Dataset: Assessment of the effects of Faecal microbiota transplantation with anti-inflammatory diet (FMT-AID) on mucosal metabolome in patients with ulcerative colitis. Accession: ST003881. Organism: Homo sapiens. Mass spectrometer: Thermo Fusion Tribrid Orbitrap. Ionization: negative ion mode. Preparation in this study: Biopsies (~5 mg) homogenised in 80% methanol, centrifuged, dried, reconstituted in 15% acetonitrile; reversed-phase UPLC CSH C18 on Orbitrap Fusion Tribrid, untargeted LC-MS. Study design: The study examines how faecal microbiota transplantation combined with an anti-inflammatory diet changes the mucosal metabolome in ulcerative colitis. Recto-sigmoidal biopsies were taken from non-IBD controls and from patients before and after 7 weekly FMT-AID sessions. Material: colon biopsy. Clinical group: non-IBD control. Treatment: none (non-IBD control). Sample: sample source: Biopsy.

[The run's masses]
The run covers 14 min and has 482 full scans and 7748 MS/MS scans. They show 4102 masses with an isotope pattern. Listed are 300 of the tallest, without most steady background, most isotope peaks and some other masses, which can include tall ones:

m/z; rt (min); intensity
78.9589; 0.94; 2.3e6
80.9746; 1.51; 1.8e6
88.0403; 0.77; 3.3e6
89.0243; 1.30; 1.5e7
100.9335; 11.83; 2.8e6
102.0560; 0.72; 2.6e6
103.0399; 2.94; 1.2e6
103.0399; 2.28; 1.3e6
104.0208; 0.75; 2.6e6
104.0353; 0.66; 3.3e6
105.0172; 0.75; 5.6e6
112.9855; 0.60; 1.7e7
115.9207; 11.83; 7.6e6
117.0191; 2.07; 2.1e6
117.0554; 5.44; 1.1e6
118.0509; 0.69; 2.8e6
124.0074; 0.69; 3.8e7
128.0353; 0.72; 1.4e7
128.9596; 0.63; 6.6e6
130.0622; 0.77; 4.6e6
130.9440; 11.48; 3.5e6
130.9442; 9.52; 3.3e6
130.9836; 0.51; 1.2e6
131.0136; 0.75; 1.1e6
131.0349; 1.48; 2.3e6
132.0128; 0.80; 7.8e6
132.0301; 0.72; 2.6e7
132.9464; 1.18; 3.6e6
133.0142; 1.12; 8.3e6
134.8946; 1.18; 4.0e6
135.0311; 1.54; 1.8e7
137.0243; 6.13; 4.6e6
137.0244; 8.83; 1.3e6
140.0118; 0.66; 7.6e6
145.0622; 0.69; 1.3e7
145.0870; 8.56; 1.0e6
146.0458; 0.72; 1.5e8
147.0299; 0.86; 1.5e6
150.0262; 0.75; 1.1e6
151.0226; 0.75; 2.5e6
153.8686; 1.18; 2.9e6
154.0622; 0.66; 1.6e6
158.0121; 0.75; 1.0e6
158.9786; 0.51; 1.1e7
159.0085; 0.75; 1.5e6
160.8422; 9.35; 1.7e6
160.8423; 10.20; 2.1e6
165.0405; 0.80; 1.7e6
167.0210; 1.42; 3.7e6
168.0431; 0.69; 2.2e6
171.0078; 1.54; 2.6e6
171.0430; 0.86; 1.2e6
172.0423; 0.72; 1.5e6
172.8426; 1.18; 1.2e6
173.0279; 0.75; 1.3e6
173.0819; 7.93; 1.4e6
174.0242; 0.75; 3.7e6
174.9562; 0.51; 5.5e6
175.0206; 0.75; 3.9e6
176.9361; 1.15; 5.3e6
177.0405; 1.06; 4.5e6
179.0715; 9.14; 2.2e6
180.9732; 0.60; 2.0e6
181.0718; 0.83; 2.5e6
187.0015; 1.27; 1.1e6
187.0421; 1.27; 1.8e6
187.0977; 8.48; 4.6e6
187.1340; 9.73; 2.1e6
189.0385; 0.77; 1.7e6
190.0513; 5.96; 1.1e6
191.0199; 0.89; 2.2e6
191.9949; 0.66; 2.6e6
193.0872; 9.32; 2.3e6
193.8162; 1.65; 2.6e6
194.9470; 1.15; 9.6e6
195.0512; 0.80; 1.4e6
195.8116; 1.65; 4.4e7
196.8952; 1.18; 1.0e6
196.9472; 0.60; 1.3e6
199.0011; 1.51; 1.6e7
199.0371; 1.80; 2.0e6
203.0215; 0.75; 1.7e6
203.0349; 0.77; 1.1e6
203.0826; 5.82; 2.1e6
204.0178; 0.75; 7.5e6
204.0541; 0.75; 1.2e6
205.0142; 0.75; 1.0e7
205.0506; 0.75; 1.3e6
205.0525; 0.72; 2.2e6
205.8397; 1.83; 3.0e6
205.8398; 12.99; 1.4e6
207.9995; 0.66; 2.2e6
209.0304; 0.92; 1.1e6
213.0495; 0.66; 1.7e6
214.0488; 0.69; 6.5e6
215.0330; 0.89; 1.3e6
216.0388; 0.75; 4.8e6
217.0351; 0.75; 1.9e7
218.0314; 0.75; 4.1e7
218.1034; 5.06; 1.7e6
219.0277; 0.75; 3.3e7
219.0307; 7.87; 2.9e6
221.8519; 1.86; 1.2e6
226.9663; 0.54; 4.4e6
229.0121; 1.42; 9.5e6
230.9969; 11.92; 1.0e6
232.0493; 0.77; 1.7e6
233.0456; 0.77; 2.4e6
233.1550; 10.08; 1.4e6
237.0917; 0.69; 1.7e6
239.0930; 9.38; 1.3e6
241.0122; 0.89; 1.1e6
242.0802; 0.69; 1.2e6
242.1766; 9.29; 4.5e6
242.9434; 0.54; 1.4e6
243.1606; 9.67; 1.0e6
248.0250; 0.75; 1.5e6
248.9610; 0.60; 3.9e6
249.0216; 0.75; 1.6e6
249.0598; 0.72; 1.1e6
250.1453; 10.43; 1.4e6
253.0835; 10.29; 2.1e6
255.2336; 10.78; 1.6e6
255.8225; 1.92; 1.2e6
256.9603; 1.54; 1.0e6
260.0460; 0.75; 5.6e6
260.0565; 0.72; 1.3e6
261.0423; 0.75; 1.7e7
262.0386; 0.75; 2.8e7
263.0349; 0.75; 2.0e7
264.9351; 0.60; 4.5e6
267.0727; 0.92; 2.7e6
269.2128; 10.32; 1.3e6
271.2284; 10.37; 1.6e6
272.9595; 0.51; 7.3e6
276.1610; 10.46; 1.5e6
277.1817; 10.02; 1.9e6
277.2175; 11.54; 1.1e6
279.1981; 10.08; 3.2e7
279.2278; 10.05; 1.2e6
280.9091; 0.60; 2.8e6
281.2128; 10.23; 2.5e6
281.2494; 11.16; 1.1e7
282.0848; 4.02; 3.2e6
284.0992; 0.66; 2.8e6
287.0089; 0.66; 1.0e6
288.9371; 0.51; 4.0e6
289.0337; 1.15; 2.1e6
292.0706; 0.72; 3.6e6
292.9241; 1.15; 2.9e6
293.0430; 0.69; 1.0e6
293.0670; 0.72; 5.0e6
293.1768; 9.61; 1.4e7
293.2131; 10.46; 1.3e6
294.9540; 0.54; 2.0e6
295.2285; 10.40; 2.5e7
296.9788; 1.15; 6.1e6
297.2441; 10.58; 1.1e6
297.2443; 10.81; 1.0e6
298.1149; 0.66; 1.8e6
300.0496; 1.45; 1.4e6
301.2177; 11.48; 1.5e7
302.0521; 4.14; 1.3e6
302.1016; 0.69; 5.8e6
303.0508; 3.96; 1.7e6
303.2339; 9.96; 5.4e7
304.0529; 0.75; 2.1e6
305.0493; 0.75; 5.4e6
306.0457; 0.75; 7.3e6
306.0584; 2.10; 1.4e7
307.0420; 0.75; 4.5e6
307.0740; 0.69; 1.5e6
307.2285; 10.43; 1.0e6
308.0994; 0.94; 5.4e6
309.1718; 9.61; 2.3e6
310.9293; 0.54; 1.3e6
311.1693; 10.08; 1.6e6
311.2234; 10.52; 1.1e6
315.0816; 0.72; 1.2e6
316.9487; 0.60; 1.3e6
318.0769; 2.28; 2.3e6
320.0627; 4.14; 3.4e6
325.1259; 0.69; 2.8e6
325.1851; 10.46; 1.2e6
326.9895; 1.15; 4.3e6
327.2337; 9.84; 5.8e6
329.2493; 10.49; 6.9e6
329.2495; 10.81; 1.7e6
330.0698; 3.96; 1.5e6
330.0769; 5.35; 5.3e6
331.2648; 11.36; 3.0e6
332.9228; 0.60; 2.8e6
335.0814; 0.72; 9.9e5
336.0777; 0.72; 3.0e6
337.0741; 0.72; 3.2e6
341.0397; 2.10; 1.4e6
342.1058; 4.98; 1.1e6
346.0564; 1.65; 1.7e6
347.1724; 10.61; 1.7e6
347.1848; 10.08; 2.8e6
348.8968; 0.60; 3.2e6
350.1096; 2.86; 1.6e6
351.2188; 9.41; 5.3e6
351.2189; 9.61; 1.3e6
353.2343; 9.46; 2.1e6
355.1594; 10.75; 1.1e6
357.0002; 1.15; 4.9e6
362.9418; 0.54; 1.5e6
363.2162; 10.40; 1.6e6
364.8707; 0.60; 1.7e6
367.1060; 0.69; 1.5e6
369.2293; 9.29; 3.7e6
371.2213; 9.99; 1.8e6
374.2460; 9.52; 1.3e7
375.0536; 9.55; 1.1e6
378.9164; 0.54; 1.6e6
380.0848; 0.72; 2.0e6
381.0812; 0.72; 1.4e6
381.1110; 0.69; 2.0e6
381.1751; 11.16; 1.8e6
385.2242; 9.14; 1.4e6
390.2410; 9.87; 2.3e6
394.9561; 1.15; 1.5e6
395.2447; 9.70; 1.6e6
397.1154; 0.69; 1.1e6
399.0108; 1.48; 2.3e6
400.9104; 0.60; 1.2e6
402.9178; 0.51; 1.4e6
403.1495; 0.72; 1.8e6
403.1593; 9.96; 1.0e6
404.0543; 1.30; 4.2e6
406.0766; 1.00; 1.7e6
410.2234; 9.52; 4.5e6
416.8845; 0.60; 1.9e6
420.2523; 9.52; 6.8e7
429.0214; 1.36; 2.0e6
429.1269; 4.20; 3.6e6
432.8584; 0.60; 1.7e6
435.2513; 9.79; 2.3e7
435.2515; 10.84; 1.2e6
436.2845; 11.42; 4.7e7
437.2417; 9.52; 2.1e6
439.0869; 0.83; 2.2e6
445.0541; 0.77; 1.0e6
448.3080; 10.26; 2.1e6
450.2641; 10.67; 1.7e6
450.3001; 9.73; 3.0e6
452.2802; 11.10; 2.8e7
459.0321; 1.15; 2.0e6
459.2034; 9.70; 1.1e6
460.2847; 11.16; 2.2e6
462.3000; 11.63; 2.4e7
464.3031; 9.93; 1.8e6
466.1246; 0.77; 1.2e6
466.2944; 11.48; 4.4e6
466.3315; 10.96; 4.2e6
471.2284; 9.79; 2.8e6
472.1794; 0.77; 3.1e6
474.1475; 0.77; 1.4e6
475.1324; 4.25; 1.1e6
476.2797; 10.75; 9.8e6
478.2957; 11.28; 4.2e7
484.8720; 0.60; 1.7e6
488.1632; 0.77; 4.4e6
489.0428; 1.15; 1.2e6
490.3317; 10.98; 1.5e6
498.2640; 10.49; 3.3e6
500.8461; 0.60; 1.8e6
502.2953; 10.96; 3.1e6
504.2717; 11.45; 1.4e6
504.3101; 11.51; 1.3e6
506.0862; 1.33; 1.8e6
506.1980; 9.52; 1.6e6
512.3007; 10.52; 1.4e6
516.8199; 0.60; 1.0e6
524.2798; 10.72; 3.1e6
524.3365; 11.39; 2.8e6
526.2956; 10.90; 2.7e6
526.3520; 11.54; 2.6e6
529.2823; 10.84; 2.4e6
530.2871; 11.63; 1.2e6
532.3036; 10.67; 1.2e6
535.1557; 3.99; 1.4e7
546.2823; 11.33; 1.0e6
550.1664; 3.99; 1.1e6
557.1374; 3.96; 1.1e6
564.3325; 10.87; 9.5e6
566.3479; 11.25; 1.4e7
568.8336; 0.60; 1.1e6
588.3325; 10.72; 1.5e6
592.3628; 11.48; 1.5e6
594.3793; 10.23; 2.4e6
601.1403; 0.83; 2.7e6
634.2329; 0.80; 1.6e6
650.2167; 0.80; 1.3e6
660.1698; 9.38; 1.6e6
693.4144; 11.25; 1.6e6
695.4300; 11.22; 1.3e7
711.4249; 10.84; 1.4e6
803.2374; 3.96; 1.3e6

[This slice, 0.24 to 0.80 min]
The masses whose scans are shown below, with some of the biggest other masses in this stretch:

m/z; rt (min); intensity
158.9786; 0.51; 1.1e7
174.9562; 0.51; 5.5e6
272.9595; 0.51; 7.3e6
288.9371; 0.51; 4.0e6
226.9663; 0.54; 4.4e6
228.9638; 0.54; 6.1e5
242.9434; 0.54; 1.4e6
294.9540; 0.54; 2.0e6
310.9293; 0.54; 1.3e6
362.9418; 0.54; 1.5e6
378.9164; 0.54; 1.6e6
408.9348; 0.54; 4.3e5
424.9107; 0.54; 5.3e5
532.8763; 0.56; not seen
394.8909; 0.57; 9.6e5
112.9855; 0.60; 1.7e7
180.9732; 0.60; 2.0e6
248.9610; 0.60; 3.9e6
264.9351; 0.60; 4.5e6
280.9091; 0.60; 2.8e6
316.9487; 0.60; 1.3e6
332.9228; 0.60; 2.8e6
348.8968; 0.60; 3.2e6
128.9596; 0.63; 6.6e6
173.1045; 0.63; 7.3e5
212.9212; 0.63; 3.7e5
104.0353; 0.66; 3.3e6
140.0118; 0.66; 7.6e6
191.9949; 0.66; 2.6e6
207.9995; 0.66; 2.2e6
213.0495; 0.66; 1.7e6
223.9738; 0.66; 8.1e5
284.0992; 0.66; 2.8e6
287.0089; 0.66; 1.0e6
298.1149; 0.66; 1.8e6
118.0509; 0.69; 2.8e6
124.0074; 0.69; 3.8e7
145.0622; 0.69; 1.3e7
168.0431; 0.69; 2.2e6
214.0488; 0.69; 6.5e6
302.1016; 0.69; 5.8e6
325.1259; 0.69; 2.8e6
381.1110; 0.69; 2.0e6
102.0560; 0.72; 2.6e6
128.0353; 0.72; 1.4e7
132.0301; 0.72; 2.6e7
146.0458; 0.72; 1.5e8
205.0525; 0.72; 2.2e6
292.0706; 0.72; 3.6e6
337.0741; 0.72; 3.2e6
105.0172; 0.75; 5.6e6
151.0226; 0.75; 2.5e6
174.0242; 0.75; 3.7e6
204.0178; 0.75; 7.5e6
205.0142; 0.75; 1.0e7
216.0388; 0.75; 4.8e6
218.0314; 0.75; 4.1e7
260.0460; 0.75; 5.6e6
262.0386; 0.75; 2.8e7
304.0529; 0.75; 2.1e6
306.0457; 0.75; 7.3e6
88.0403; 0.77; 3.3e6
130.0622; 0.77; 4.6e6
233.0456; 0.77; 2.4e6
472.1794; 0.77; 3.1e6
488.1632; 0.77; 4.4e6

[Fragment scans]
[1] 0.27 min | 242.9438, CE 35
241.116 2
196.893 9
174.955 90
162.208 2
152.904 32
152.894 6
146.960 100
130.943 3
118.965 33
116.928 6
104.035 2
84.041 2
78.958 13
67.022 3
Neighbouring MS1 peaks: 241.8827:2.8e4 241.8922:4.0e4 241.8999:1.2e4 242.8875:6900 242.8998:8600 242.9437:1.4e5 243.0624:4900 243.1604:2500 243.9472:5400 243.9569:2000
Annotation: Likely inorganic or metal-containing ion. Estimated probability 0.80.

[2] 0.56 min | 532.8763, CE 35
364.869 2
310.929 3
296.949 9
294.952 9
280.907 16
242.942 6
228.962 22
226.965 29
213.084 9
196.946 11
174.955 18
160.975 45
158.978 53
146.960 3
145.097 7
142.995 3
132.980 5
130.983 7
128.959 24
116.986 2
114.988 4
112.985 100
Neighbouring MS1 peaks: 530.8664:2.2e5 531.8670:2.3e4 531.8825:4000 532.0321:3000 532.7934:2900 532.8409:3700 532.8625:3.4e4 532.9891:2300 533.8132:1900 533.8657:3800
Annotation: Likely inorganic or metal-containing ion. Estimated probability 0.65.

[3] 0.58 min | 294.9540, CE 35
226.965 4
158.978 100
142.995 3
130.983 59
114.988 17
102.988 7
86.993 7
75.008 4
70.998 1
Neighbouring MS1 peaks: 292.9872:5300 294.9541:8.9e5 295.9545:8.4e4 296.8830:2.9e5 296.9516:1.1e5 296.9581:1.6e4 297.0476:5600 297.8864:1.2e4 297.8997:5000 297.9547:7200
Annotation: Likely inorganic or metal-containing ion. Estimated probability 0.80.

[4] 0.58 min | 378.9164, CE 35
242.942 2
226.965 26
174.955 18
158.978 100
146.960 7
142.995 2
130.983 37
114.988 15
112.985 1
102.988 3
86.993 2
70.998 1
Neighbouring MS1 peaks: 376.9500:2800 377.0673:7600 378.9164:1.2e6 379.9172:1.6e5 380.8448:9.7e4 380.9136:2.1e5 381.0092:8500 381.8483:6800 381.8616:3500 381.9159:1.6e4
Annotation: Likely inorganic or metal-containing ion. Estimated probability 0.80.

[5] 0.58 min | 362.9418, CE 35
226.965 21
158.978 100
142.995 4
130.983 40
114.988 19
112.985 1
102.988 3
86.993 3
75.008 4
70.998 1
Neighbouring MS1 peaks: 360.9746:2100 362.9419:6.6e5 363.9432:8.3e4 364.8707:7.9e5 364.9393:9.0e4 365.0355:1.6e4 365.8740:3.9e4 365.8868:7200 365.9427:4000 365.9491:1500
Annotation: Likely inorganic or metal-containing ion. Estimated probability 0.80.

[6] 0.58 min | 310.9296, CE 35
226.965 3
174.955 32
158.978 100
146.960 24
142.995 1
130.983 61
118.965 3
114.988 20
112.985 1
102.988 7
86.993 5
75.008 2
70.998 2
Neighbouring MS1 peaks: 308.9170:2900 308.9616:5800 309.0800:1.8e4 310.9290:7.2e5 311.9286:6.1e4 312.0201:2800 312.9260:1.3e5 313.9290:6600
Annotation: Likely inorganic or metal-containing ion. Estimated probability 0.80.

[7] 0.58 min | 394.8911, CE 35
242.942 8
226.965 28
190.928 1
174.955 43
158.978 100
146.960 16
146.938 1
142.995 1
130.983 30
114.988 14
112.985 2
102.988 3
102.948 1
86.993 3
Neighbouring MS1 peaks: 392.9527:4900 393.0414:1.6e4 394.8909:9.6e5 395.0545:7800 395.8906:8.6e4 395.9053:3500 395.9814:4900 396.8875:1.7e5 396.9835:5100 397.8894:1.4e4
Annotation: Likely inorganic or metal-containing ion. Estimated probability 0.80.

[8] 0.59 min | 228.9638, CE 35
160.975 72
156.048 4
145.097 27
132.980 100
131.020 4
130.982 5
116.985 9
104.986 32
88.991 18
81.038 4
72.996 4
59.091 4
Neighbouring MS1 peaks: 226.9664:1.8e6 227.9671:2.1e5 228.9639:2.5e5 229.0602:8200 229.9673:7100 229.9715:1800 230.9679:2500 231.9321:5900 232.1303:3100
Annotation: Likely inorganic or metal-containing ion. Estimated probability 0.80.

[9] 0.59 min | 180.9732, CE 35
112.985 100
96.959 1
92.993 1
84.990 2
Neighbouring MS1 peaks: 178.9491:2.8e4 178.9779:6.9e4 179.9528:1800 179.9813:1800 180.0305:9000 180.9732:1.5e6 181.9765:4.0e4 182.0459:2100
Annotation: Likely formula C2HF3O2 ([M-H+HCOONa]-, ion C3HF3NaO4-). This ion alone may not settle the call. Estimated probability 0.76.
Assigned peaks: 112.985 C2F3O2- (CHNaO2 lost)

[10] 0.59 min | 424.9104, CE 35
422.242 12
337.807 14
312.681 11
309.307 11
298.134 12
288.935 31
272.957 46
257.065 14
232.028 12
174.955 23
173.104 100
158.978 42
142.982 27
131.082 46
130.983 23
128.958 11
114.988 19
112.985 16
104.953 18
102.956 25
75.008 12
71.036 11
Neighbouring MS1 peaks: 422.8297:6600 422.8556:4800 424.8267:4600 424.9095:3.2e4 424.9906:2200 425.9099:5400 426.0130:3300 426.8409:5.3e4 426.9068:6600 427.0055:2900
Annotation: Likely inorganic or metal-containing ion. Estimated probability 0.80.

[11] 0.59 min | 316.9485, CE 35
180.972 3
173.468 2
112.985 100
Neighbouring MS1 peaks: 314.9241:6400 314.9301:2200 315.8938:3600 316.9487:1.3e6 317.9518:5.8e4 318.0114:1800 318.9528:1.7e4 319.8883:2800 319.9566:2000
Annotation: Probably not a sample metabolite as such: salt cluster ion, C5HO6F6Na2-. Estimated probability 0.95.

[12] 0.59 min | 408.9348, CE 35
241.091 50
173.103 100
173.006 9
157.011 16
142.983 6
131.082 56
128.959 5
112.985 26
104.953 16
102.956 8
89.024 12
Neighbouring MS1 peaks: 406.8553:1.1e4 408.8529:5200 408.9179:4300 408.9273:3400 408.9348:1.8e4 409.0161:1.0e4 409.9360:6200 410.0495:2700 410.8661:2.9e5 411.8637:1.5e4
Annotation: No confident formula. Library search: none. The spectrum may be mixed.

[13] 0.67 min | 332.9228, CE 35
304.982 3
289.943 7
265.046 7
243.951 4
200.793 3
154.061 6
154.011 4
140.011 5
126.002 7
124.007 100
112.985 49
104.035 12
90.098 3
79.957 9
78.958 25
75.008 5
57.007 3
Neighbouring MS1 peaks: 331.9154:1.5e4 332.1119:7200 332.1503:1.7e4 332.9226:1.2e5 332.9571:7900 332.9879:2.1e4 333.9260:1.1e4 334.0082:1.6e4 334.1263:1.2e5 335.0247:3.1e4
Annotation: No confident formula. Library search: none.

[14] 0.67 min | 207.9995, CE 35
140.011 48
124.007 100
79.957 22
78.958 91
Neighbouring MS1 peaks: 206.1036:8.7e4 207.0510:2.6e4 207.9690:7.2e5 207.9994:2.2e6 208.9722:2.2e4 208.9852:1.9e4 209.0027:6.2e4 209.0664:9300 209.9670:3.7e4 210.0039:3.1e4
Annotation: The ion is C3H8NNaO6P-. This ion alone may not settle the call. Estimated probability 0.96.
Assigned peaks: 78.958 O3P-; 140.011 C2H7NO4P- (CHNaO2 lost)

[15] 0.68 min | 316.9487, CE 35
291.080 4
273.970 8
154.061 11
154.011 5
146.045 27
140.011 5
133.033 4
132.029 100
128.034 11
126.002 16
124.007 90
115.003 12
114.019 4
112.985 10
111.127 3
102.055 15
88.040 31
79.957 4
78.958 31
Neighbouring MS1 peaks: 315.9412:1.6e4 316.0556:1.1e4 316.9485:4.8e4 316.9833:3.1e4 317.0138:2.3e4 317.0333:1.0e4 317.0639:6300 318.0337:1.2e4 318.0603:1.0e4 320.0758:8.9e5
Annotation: Likely inorganic or metal-containing ion. This scan alone may not settle the call. Estimated probability 0.78. The spectrum may be mixed.

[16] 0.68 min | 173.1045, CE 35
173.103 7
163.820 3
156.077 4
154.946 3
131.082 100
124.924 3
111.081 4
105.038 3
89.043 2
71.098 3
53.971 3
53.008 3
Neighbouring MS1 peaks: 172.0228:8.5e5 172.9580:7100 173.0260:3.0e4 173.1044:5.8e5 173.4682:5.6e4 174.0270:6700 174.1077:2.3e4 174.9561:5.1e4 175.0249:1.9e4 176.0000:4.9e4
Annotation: Tentatively Arginine, NC(N)=NCCCC(N)C(=O)O or a related isomer (C6H14N4O2, [M-H]-). Estimated probability 0.56. Likely class: Carboxylic acids and derivatives. This scan alone may not settle the call.
Structure candidates for C6H14N4O2 [M-H]-, most likely first: Arginine, NC(N)=NCCCC(N)C(=O)O, p=37%; other, p=63%
Assigned peaks: 131.082 C5H11N2O2- (CH2N2 lost); 173.103 C6H13N4O2- (precursor)

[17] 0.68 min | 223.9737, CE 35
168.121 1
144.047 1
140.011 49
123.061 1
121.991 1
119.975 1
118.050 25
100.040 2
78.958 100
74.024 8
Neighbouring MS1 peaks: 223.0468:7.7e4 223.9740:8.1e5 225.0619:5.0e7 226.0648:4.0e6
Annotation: Likely inorganic or metal-containing ion. This scan alone may not settle the call. Estimated probability 0.78.

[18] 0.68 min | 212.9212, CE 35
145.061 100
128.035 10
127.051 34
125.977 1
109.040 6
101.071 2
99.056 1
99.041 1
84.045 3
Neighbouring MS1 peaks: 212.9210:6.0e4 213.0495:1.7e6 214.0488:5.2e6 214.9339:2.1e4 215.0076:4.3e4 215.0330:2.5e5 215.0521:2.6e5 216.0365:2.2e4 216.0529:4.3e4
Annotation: No confident formula. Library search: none. The spectrum may be mixed.

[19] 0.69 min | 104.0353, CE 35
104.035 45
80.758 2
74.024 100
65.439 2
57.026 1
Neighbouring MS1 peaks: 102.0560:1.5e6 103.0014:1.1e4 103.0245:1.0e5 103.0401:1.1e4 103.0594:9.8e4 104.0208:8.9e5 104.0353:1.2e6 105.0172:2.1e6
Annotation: Likely SERINE, NC(CO)C(=O)O (C3H7NO3, [M-H]-). Estimated probability 0.85. Likely class: Carboxylic acids and derivatives. This scan alone may not settle the call.
Structure candidates for C3H7NO3 [M-H]-, most likely first: SERINE, NC(CO)C(=O)O, p=85%; other, p=15%
Assigned peaks: 74.024 C2H4NO2- glycinate; 104.035 C3H6NO3- (precursor)

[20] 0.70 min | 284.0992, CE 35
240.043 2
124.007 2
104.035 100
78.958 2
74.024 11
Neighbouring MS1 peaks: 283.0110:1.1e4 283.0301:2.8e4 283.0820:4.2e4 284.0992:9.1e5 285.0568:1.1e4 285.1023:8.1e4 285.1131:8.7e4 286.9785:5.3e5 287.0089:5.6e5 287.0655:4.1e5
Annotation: Best ion formula, uncertain: C9H18NO9-. Estimated probability 0.60.
Assigned peaks: 74.024 C2H4NO2-; 104.035 C3H6NO3-

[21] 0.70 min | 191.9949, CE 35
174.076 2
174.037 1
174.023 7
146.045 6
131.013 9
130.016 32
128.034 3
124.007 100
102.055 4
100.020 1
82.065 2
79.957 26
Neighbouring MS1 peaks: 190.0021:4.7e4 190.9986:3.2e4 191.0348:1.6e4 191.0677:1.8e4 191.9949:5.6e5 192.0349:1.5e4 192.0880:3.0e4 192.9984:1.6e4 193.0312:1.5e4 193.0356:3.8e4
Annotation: Likely Taurine, NCCS(=O)(=O)O (C2H7NO3S, [M-H+HCOONa]-). This ion alone may not settle the call. Estimated probability 0.79.
Assigned peaks: 124.007 C2H6NO3S- taurine

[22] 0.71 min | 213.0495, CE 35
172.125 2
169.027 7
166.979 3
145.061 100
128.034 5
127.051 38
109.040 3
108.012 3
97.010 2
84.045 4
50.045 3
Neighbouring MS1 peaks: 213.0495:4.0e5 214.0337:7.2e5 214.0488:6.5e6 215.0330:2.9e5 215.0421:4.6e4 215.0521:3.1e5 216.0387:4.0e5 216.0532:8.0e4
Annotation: Likely Glutamine, NC(=O)CCC(N)C(=O)O (C5H10N2O3, [M-H+HCOONa]-). This ion alone may not settle the call. Estimated probability 0.80.
Assigned peaks: 84.045 C4H6NO-; 127.051 C5H7N2O2- from *C(=O)C(N)CCC(N)=O; 128.034 C5H6NO3- (CH4NNaO2 lost); 145.061 C5H9N2O3- (CHNaO2 lost)

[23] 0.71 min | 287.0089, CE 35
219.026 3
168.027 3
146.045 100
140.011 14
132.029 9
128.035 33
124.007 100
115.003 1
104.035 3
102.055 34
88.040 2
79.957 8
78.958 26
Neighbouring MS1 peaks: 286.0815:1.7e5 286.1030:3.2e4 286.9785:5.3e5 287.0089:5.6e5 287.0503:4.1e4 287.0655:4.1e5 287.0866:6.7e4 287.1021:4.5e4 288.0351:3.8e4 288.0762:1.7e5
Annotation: No confident formula. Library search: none. The spectrum may be mixed.

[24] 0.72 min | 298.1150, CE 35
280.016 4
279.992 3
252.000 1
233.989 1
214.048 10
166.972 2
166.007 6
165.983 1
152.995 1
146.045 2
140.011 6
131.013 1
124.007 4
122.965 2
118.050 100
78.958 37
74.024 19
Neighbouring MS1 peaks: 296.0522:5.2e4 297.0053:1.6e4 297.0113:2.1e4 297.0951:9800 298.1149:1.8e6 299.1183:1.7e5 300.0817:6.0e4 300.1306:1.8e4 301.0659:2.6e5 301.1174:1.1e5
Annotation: The ion is C10H20NO9-. This scan alone may not settle the call. Estimated probability 0.97.
Structure candidates for C9H19NO7 [M+HCOO]-, most likely first: CC(O)C(N)C(=O)OCC(O)C(O)C(O)CO (in silico), p=14%; other, p=86%
Assigned peaks: 74.024 C2H4NO2-; 118.050 C4H8NO3-; 214.048 C9H10O6-•

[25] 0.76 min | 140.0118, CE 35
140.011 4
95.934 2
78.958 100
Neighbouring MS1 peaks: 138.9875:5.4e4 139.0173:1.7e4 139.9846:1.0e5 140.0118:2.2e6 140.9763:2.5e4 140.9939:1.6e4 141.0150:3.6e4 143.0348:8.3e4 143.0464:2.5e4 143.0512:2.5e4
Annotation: Appears at about the same time as scan 19, and together they fit one molecule, C3H7NO3, as [M-H]- there and [M+Cl]- here. From this scan alone: The ion is C2H7NO4P-. Estimated probability 0.99. Likely class: Organic phosphoric acids and derivatives. May be an in-source fragment.
Assigned peaks: 78.958 O3P- (C2H7NO lost); 140.011 C2H7NO4P- (precursor)

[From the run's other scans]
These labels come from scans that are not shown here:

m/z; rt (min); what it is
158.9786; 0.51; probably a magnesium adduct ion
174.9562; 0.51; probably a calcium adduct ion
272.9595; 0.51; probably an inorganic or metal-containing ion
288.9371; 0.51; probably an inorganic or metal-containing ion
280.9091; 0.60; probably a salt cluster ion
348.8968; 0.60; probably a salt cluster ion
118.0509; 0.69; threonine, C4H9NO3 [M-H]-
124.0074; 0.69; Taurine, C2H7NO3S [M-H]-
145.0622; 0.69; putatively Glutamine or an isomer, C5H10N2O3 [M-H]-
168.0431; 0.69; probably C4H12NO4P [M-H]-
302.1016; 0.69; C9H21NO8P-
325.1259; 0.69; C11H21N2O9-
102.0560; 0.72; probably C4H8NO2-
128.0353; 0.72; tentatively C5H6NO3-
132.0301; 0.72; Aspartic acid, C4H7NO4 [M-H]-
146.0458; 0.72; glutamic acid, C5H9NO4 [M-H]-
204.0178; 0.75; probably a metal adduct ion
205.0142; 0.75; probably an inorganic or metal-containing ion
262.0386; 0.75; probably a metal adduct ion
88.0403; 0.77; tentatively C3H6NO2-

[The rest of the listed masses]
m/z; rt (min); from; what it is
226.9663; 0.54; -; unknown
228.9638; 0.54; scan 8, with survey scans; probably an isotope peak of 226.9663
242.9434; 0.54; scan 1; probably an inorganic or metal-containing ion
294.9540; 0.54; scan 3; probably an inorganic or metal-containing ion
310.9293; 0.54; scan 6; probably an inorganic or metal-containing ion
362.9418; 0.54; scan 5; probably an inorganic or metal-containing ion
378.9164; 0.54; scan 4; probably an inorganic or metal-containing ion
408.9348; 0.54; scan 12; unknown
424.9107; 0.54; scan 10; probably an inorganic or metal-containing ion
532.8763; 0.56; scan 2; probably an inorganic or metal-containing ion (not in the survey scan, so doubtful)
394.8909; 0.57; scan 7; probably an inorganic or metal-containing ion
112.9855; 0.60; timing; probably [M-H]- of the molecule that gives 180.9732 (C2HF3O2)
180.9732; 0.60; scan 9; probably C2HF3O2 [M-H+HCOONa]-
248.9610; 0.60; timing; probably [2M+Na-2H]- of the molecule that gives 180.9732 (C2HF3O2)
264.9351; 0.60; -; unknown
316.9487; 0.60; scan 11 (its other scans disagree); probably a salt cluster ion
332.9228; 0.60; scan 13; unknown
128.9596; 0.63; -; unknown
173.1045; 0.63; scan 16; tentatively Arginine or an isomer, C6H14N4O2 [M-H]-
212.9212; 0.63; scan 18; unknown
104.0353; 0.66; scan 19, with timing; likely SERINE, C3H7NO3 [M-H]-, though it may just be an in-source fragment of the molecule that gives 284.0992 (tentatively C9H18NO9-)
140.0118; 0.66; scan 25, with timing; C2H7NO4P-, though it may just be [M+Cl]- of the molecule that gives 104.0353 (likely SERINE)
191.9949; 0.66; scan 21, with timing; probably [M-H+HCOONa]- of the molecule that gives 124.0074 (Taurine)
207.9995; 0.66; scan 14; probably C3H8NNaO6P-
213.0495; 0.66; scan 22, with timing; probably [M-H+HCOONa]- of the molecule that gives 145.0622 (putatively Glutamine or an isomer)
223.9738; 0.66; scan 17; probably an inorganic or metal-containing ion
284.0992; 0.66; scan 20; tentatively C9H18NO9-
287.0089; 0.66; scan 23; unknown
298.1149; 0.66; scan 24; probably C10H20NO9-
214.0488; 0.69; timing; probably [M+HCOO]- of the molecule that gives 168.0431 (C4H12NO4P)
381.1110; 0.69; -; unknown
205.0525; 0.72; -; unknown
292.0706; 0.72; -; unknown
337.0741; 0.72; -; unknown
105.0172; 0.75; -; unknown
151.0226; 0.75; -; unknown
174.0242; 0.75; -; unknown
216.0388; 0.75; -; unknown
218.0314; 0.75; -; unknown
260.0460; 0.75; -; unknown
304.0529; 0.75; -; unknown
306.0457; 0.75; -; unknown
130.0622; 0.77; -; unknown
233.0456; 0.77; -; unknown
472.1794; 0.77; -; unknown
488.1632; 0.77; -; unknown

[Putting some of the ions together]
- At 0.60 min, 3 masses probably come from one molecule, C2HF3O2: 180.9732 [M-H+HCOONa]-, 112.9855 [M-H]- and 248.9610 [2M+Na-2H]-.
- At 0.69 min, 2 masses probably come from one molecule, Taurine (C2H7NO3S): 124.0074 [M-H]- and 191.9949 [M-H+HCOONa]-.
- At 0.69 min, 2 masses probably come from one molecule, putatively Glutamine or an isomer (C5H10N2O3): 145.0622 [M-H]- and 213.0495 [M-H+HCOONa]-.
- At 0.69 min, 2 masses probably come from one molecule, C4H12NO4P: 168.0431 [M-H]- and 214.0488 [M+HCOO]-.